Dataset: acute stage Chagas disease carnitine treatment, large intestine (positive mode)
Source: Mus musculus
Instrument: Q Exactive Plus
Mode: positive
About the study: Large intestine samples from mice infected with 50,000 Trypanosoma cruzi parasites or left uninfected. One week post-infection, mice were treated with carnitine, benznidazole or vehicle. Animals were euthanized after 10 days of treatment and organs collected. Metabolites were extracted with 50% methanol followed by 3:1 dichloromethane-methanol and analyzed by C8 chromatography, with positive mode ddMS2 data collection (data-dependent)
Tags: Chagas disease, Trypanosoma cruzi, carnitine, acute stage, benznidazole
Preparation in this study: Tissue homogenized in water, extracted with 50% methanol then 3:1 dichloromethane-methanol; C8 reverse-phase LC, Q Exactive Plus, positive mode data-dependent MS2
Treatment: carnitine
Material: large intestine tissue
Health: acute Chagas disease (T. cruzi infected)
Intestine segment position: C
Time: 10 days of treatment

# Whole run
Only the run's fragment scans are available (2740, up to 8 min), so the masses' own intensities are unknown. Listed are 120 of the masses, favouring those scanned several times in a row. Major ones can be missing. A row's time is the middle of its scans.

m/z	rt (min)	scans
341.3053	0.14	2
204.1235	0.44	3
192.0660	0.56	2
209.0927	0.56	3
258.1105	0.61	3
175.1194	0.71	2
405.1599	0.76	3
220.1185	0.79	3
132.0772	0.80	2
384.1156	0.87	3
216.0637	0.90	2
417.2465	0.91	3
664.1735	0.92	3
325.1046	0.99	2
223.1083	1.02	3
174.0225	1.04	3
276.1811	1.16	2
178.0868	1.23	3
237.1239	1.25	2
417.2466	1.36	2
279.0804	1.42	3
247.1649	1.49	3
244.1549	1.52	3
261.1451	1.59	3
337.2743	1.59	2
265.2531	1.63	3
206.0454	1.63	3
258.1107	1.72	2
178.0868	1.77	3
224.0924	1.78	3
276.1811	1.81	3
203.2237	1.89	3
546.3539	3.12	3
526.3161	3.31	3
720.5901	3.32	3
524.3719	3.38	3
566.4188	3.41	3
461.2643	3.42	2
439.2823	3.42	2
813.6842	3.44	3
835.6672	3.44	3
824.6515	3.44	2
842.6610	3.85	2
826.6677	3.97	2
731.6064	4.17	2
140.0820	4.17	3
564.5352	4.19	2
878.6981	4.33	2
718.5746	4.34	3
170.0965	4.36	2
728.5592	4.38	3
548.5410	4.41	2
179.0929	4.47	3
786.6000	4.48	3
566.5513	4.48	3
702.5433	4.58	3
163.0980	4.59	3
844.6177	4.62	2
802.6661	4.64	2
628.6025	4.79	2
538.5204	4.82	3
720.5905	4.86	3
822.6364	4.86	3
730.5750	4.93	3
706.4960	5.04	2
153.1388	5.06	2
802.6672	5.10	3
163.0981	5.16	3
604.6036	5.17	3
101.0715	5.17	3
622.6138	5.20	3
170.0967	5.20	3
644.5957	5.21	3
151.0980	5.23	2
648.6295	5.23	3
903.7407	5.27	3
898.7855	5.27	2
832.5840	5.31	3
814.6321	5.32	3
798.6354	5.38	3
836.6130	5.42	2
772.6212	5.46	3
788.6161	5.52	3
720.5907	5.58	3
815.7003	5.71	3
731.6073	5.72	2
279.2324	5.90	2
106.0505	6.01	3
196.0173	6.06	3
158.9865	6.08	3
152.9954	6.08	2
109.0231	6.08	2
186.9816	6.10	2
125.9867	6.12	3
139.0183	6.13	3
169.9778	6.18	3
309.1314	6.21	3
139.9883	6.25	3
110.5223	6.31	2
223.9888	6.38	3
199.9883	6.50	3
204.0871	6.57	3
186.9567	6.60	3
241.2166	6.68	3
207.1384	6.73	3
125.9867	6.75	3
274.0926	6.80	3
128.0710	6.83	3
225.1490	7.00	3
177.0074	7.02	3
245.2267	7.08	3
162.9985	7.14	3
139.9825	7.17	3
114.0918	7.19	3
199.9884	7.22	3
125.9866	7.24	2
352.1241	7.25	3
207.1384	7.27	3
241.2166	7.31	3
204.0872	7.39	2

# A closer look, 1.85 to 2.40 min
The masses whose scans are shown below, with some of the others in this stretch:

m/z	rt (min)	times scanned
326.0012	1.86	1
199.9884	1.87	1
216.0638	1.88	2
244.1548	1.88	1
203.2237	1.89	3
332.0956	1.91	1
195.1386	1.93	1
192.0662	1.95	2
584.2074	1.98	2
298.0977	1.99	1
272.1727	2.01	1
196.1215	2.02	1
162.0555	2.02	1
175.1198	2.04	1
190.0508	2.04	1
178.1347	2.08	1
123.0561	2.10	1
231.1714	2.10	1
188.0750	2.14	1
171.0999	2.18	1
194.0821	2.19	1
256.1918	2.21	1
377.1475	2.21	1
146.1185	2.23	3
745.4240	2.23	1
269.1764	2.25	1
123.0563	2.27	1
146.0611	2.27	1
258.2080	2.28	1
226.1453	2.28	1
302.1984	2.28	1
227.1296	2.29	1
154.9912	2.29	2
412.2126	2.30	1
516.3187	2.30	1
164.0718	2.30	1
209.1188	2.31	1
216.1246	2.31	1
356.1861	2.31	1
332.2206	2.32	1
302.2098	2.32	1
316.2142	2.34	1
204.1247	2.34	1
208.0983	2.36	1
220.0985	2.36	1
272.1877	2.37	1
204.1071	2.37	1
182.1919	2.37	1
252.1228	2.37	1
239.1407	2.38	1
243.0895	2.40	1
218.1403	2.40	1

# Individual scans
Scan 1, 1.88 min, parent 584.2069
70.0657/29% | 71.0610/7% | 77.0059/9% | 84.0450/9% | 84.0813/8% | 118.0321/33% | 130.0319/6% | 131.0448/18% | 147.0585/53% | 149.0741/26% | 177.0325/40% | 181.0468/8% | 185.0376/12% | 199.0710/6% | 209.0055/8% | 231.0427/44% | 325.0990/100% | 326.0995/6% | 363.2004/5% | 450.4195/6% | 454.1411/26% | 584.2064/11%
C21H38N5O10S2+; most likely C21H37N5O10S2 as [M+H]+. No structure assigned.
Peak formulas, by exact mass:
- 70.0657: C4H8N+
- 71.0610: C3H7N2+
- 77.0059: C2H5OS+
- 84.0450: C4H6NO+
- 84.0813: C5H10N+
- 118.0321: C4H8NOS+
- 130.0319: C5H8NOS+
- 131.0448: C4H7N2O3+
- 147.0585: C5H11N2OS+
- 149.0741: C5H13N2OS+
- 185.0376: C7H9N2O2S+
- 199.0710: C8H11N2O4+
- 454.1411: C18H24N5O7S+
- 584.2064: C21H38N5O10S2+ (precursor)
Possible structures for C21H37N5O10S2 [M+H]+ (probability):
- CC(C)(CO)C(O)C(=O)NCCC(=O)NCCSSCC(NC(=O)CCC(N)C(=O)O)C(=O)NCC(=O)O (in silico) 0.23
- none of these 0.77

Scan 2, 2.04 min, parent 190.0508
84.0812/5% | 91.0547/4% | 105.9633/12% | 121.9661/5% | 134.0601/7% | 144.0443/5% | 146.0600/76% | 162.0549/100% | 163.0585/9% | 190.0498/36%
Best ion formula, uncertain: C10H8NO3+.
Peak formulas, by exact mass:
- 91.0547: C7H7+ loss of C3HNO3
- 134.0601: C8H8NO+ loss of C2O2
- 144.0443: C9H6NO+ loss of CH2O2
- 146.0600: C9H8NO+ loss of CO2
- 162.0549: C9H8NO2+ loss of CO
- 190.0498: C10H8NO3+ (precursor)
Possible structures for C10H7NO3 [M+H]+ (probability):
- Kynurenic acid, O=C(O)c1cc(=O)c2ccccc2[nH]1 0.40
- none of these 0.60

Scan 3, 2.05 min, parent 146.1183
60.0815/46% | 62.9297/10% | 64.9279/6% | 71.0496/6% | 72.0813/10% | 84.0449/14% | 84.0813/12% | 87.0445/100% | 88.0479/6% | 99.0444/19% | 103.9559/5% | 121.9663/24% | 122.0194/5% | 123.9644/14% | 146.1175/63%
The ion is C7H16NO2+.
Peak formulas, by exact mass:
- 60.0815: C3H10N+ loss of C4H6O2
- 71.0496: C4H7O+ loss of C3H9NO
- 72.0813: C4H10N+ loss of C3H6O2
- 84.0449: C4H6NO+
- 84.0813: C5H10N+ loss of C2H6O2
- 87.0445: C4H7O2+ loss of C3H9N
- 146.1175: C7H16NO2+ (precursor)

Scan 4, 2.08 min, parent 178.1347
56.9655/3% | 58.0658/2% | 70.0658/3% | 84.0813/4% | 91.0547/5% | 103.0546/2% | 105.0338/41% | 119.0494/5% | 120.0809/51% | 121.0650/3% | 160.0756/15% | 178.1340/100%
[M+H]+ of C10H15N3; a weak lead is CC(N)=NCc1cccc(CN)c1 or something close to it.

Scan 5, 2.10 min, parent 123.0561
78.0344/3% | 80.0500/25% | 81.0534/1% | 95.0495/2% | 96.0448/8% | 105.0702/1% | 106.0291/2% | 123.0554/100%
Nicotinamide, C6H6N2O, [M+H]+, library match (level 2). SMILES NC(=O)c1cccnc1 A positional isomer or stereoisomer could give the same spectrum.
Peak formulas, by exact mass:
- 78.0344: C5H4N+ loss of CH3NO
- 80.0500: C5H6N+ loss of HNCO
- 96.0448: C5H6NO+ loss of HCN
- 106.0291: C6H4NO+ loss of NH3
- 123.0554: C6H7N2O+ (precursor)

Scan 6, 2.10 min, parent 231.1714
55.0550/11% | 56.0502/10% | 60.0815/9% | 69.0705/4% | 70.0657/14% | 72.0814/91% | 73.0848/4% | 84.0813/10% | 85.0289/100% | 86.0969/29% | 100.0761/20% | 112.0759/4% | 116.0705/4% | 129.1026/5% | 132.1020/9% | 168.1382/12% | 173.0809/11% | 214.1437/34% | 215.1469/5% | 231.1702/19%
Best ion formula, uncertain: C11H23N2O3+. Likely class: Carboxylic acids and derivatives.
Peak formulas, by exact mass:
- 55.0550: C4H7+
- 56.0502: C3H6N+
- 60.0815: C3H10N+
- 69.0705: C5H9+
- 70.0657: C4H8N+
- 72.0814: C4H10N+
- 84.0813: C5H10N+
- 85.0289: C4H5O2+
- 86.0969: C5H12N+
- 100.0761: C5H10NO+
- 112.0759: C6H10NO+
- 116.0705: C5H10NO2+
- 129.1026: C6H13N2O+
- 132.1020: C6H14NO2+ loss of C5H9NO
- 168.1382: C10H18NO+ loss of CH5NO2
- 214.1437: C11H20NO3+ loss of NH3
- 231.1702: C11H23N2O3+ (precursor)

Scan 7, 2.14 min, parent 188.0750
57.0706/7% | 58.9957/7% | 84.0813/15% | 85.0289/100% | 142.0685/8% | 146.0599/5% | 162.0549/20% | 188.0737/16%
C8H14NO2S+; most likely C8H13NO2S as [M+H]+. No structure assigned. A better scan would help confirm this.
Peak formulas, by exact mass:
- 57.0706: C4H9+
- 58.9957: C2H3S+
- 84.0813: C5H10N+
- 85.0289: C4H5O2+
- 142.0685: C7H12NS+ loss of CH2O2
- 188.0737: C8H14NO2S+ (precursor)

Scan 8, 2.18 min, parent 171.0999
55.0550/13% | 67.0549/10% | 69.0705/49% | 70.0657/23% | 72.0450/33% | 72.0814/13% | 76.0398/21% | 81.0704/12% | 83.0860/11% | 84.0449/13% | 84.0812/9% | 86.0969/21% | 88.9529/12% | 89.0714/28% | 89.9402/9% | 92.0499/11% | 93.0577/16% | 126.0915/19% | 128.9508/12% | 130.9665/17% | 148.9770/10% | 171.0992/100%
Formula: undetermined. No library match.

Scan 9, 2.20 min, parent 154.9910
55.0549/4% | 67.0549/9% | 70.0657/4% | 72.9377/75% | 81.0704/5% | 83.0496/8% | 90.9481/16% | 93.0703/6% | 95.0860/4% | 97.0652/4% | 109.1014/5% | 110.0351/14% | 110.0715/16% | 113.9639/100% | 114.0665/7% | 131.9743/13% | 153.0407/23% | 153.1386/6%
Likely iron adduct ion: FeC4H7N2O+.

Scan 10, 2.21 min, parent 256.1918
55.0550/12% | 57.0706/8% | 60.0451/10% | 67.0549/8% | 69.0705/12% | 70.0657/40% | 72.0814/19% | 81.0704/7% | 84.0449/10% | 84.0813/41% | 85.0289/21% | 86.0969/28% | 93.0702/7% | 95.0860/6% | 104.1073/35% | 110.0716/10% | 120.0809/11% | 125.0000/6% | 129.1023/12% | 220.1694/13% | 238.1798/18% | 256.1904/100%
Best ion formula, uncertain: C14H26NO3+. A better scan would help confirm this.
Peak formulas, by exact mass:
- 55.0550: C4H7+
- 57.0706: C4H9+
- 60.0451: C2H6NO+
- 67.0549: C5H7+
- 69.0705: C5H9+
- 70.0657: C4H8N+
- 72.0814: C4H10N+
- 81.0704: C6H9+
- 84.0449: C4H6NO+
- 84.0813: C5H10N+
- 85.0289: C4H5O2+
- 86.0969: C5H12N+
- 93.0702: C7H9+
- 95.0860: C7H11+
- 104.1073: C5H14NO+
- 120.0809: C8H10N+
- 220.1694: C14H22NO+ loss of 2 H2O
- 238.1798: C14H24NO2+ loss of H2O
- 256.1904: C14H26NO3+ (precursor)

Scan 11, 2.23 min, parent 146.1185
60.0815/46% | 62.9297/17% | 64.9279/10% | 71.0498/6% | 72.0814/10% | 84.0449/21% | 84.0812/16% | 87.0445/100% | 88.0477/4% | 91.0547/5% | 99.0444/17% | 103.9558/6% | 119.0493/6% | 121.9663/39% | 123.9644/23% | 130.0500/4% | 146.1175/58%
The ion is C7H16NO2+.
Peak formulas, by exact mass:
- 60.0815: C3H10N+ loss of C4H6O2
- 71.0498: C4H7O+ loss of C3H9NO
- 72.0814: C4H10N+ loss of C3H6O2
- 84.0449: C4H6NO+
- 84.0812: C5H10N+ loss of C2H6O2
- 87.0445: C4H7O2+ loss of C3H9N
- 146.1175: C7H16NO2+ (precursor)

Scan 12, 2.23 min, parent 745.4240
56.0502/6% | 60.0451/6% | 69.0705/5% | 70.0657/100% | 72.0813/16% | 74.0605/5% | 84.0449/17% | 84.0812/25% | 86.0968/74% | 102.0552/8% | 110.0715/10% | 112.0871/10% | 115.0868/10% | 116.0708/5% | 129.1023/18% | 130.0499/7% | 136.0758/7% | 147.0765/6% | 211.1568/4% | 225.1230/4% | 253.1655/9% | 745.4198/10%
Best ion formula, uncertain: C31H57N10O11+.
Peak formulas, by exact mass:
- 56.0502: C3H6N+
- 60.0451: C2H6NO+
- 69.0705: C5H9+
- 70.0657: C4H8N+
- 72.0813: C4H10N+
- 74.0605: C3H8NO+
- 84.0449: C4H6NO+
- 84.0812: C5H10N+
- 86.0968: C5H12N+
- 102.0552: C4H8NO2+
- 110.0715: C5H8N3+
- 112.0871: C5H10N3+
- 115.0868: C5H11N2O+
- 116.0708: C5H10NO2+
- 129.1023: C6H13N2O+
- 130.0499: C5H8NO3+
- 136.0758: C8H10NO+
- 147.0765: C5H11N2O3+
- 211.1568: C10H19N4O+
- 225.1230: C11H17N2O3+
- 745.4198: C31H57N10O11+ (precursor)

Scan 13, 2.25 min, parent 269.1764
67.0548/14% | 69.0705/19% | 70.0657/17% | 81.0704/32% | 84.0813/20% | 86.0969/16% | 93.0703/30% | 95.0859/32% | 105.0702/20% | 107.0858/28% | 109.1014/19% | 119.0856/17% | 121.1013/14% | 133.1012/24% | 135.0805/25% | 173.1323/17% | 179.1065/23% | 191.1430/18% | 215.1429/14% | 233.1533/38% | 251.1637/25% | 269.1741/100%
Fragments with one fitting formula: 133.1012 C10H13+, 121.1013 C9H13+, 119.0856 C9H11+, 109.1014 C8H13+, 107.0858 C8H11+, 105.0702 C8H9+, 95.0859 C7H11+, 93.0703 C7H9+, 86.0969 C5H12N+, 84.0813 C5H10N+, 81.0704 C6H9+, 70.0657 C4H8N+, 69.0705 C5H9+, 67.0548 C5H7+. Commonly read as 86.0969 (leucine or isoleucine immonium), 84.0813 (lysine or pipecolate immonium), 70.0657 (proline immonium), though other structures fit. Formula: undetermined. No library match.

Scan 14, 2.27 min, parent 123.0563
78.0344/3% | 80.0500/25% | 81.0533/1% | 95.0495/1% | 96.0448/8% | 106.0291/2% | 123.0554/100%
[M+H]+ of C6H6N2O; probably Nicotinamide, NC(=O)c1cccnc1 or a near isomer. Likely class: Pyridines and derivatives.
Peak formulas, by exact mass:
- 78.0344: C5H4N+ loss of CH3NO
- 80.0500: C5H6N+ loss of HNCO
- 96.0448: C5H6NO+ loss of HCN
- 106.0291: C6H4NO+ loss of NH3
- 123.0554: C6H7N2O+ (precursor)
Possible structures for C6H6N2O [M+H]+ (probability):
- Nicotinamide, NC(=O)c1cccnc1 0.47
- none of these 0.53

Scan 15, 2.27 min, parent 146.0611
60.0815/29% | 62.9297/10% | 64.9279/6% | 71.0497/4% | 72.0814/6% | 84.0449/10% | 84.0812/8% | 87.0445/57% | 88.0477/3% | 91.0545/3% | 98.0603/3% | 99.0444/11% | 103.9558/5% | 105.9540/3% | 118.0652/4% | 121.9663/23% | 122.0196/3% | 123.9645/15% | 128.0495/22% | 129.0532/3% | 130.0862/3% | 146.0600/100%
Best ion formula, uncertain: C9H8NO+.

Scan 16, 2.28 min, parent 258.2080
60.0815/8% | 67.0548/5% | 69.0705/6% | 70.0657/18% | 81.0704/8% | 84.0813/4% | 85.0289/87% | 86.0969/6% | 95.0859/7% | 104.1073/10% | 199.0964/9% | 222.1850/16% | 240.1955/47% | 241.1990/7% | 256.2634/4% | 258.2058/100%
Best ion formula, uncertain: C14H28NO3+.
Peak formulas, by exact mass:
- 60.0815: C3H10N+
- 67.0548: C5H7+
- 69.0705: C5H9+
- 70.0657: C4H8N+
- 81.0704: C6H9+
- 84.0813: C5H10N+
- 85.0289: C4H5O2+
- 86.0969: C5H12N+
- 95.0859: C7H11+
- 104.1073: C5H14NO+
- 222.1850: C14H24NO+ loss of 2 H2O
- 240.1955: C14H26NO2+ loss of H2O
- 258.2058: C14H28NO3+ (precursor)

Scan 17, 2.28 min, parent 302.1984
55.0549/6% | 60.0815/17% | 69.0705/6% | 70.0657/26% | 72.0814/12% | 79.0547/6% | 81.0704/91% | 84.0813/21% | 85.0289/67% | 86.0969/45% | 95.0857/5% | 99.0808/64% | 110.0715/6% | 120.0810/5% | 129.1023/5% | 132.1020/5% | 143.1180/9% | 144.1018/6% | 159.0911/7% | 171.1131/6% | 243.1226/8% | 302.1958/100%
C15H28NO5+; most likely C15H27NO5 as [M+H]+. No structure assigned.
Peak formulas, by exact mass:
- 55.0549: C4H7+
- 60.0815: C3H10N+
- 69.0705: C5H9+
- 70.0657: C4H8N+
- 72.0814: C4H10N+
- 79.0547: C6H7+
- 81.0704: C6H9+
- 84.0813: C5H10N+
- 85.0289: C4H5O2+
- 86.0969: C5H12N+
- 95.0857: C7H11+
- 99.0808: C6H11O+
- 120.0810: C8H10N+
- 132.1020: C6H14NO2+
- 144.1018: C7H14NO2+
- 243.1226: C12H19O5+ loss of C3H9N
- 302.1958: C15H28NO5+ (precursor)
Possible structures for C15H27NO5 [M+H]+ (probability):
- CC1CCCC(CC(=O)OC(CC(=O)[O-])C[N+](C)(C)C)O1 (in silico) 0.12
- none of these 0.88

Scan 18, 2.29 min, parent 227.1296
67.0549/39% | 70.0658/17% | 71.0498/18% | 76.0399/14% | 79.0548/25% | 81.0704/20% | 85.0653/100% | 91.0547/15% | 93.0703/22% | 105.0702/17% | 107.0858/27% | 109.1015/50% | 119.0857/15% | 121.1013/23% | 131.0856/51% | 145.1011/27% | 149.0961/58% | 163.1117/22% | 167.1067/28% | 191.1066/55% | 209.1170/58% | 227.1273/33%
Fragments with one fitting formula: 121.1013 C9H13+, 119.0857 C9H11+, 109.1015 C8H13+, 107.0858 C8H11+, 105.0702 C8H9+, 93.0703 C7H9+, 91.0547 C7H7+, 85.0653 C5H9O+, 81.0704 C6H9+, 79.0548 C6H7+, 71.0498 C4H7O+, 70.0658 C4H8N+, 67.0549 C5H7+. Commonly read as 70.0658 (proline immonium), though other structures fit. Formula: undetermined. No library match.

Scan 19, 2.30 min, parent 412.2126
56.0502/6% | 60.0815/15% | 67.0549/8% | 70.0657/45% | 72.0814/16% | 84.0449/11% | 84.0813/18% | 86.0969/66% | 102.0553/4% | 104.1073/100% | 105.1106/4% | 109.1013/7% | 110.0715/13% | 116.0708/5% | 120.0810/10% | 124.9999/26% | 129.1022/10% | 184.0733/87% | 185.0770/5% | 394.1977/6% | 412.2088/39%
Best ion formula, uncertain: C17H35NO8P+.
Peak formulas, by exact mass:
- 56.0502: C3H6N+
- 60.0815: C3H10N+
- 67.0549: C5H7+
- 70.0657: C4H8N+
- 72.0814: C4H10N+
- 84.0449: C4H6NO+
- 84.0813: C5H10N+
- 86.0969: C5H12N+
- 102.0553: C4H8NO2+
- 104.1073: C5H14NO+
- 109.1013: C8H13+
- 116.0708: C5H10NO2+
- 120.0810: C8H10N+
- 124.9999: C2H6O4P+
- 184.0733: C5H15NO4P+
- 412.2088: C17H35NO8P+ (precursor)

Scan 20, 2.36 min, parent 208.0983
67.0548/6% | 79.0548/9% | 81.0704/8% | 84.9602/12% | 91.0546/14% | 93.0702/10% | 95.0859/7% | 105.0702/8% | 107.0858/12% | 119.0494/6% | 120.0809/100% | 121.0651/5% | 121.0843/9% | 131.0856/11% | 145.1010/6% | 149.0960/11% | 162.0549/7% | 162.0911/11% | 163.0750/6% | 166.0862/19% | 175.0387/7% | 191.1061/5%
Tentatively N-acetylphenylalanine, CC(=O)NC(Cc1ccccc1)C(=O)O (C11H13NO3, [M+H]+).
Peak formulas, by exact mass:
- 67.0548: C5H7+
- 79.0548: C6H7+
- 81.0704: C6H9+
- 91.0546: C7H7+
- 93.0702: C7H9+
- 95.0859: C7H11+
- 105.0702: C8H9+
- 107.0858: C8H11+
- 119.0494: C8H7O+ loss of C3H7NO2
- 120.0809: C8H10N+ loss of C3H4O3
- 121.0651: C8H9O+ loss of C3H5NO2
- 131.0856: C10H11+ loss of CH3NO3
- 149.0960: C10H13O+ loss of CHNO2
- 162.0549: C9H8NO2+ loss of C2H6O
- 162.0911: C10H12NO+ loss of CH2O2
- 163.0750: C10H11O2+ loss of CH3NO
- 166.0862: C9H12NO2+ loss of C2H2O
Possible structures for C11H13NO3 [M+H]+ (probability):
- N-acetylphenylalanine, CC(=O)NC(Cc1ccccc1)C(=O)O 0.62
- none of these 0.38

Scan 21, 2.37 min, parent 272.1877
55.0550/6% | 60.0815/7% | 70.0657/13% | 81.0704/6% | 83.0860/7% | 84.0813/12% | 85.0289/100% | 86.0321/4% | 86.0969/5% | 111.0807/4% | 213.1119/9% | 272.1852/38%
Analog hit: CAR 5:0 | [M]+ | delta +26.0157 | +C2H2. Ion formula C14H26NO4+. The link is tentative.
Peak formulas, by exact mass:
- 60.0815: C3H10N+
- 83.0860: C6H11+
- 84.0813: C5H10N+
- 85.0289: C4H5O2+
- 86.0969: C5H12N+
- 111.0807: C7H11O+
- 213.1119: C11H17O4+ loss of C3H9N
- 272.1852: C14H26NO4+ (precursor)

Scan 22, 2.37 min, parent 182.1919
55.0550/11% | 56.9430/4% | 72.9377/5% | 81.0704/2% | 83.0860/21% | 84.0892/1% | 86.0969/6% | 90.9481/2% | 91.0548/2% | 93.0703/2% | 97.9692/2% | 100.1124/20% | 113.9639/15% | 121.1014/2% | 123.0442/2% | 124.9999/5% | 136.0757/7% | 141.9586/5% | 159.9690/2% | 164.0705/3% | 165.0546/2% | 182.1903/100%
The ion is C12H24N+.
Peak formulas, by exact mass:
- 55.0550: C4H7+
- 81.0704: C6H9+
- 83.0860: C6H11+ loss of C6H13N
- 86.0969: C5H12N+ loss of C7H12
- 93.0703: C7H9+
- 100.1124: C6H14N+ loss of C6H10
- 182.1903: C12H24N+ (precursor)

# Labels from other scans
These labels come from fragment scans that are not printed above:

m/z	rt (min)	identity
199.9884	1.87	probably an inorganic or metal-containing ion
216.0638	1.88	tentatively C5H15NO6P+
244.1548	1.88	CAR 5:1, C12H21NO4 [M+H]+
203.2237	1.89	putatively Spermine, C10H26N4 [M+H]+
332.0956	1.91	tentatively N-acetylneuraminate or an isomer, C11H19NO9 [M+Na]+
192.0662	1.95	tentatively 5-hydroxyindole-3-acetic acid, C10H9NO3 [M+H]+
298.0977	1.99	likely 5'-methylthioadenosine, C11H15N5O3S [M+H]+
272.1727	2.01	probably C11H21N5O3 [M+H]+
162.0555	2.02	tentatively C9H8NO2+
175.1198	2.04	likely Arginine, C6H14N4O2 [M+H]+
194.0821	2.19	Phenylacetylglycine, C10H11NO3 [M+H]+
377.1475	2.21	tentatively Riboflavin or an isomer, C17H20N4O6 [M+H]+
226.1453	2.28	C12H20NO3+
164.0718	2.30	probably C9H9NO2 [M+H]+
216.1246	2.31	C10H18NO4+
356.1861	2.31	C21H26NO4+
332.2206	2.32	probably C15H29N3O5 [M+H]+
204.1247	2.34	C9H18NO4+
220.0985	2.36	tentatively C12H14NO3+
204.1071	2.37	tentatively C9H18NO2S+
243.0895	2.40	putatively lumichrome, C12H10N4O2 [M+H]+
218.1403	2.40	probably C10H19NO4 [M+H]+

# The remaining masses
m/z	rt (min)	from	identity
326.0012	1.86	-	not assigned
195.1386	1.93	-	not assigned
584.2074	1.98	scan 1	probably C21H37N5O10S2 [M+H]+
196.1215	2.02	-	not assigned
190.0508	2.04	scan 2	tentatively C10H8NO3+
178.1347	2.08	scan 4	tentatively CC(N)=NCc1cccc(CN)c1 or an isomer, C10H15N3 [M+H]+
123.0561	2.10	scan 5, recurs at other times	putatively Nicotinamide, C6H6N2O [M+H]+ (perhaps background, or a peak's tail)
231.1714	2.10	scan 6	tentatively C11H23N2O3+
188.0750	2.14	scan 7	probably C8H13NO2S [M+H]+
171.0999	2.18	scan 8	not assigned
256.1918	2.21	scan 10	tentatively C14H26NO3+
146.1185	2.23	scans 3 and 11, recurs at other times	C7H16NO2+ (perhaps background, or a peak's tail)
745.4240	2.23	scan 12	tentatively C31H57N10O11+
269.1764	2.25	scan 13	not assigned
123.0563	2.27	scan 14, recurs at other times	likely Nicotinamide or an isomer, C6H6N2O [M+H]+ (perhaps background, or a peak's tail)
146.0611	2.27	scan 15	tentatively C9H8NO+
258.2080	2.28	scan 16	tentatively C14H28NO3+
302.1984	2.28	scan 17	probably C15H27NO5 [M+H]+
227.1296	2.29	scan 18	not assigned
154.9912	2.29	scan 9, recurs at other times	probably an iron adduct ion (perhaps background, or a peak's tail)
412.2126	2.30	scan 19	tentatively C17H35NO8P+
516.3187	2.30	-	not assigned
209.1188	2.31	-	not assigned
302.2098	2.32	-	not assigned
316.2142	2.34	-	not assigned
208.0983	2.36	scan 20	tentatively N-acetylphenylalanine, C11H13NO3 [M+H]+
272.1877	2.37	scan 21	C14H26NO4+
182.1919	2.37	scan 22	C12H24N+
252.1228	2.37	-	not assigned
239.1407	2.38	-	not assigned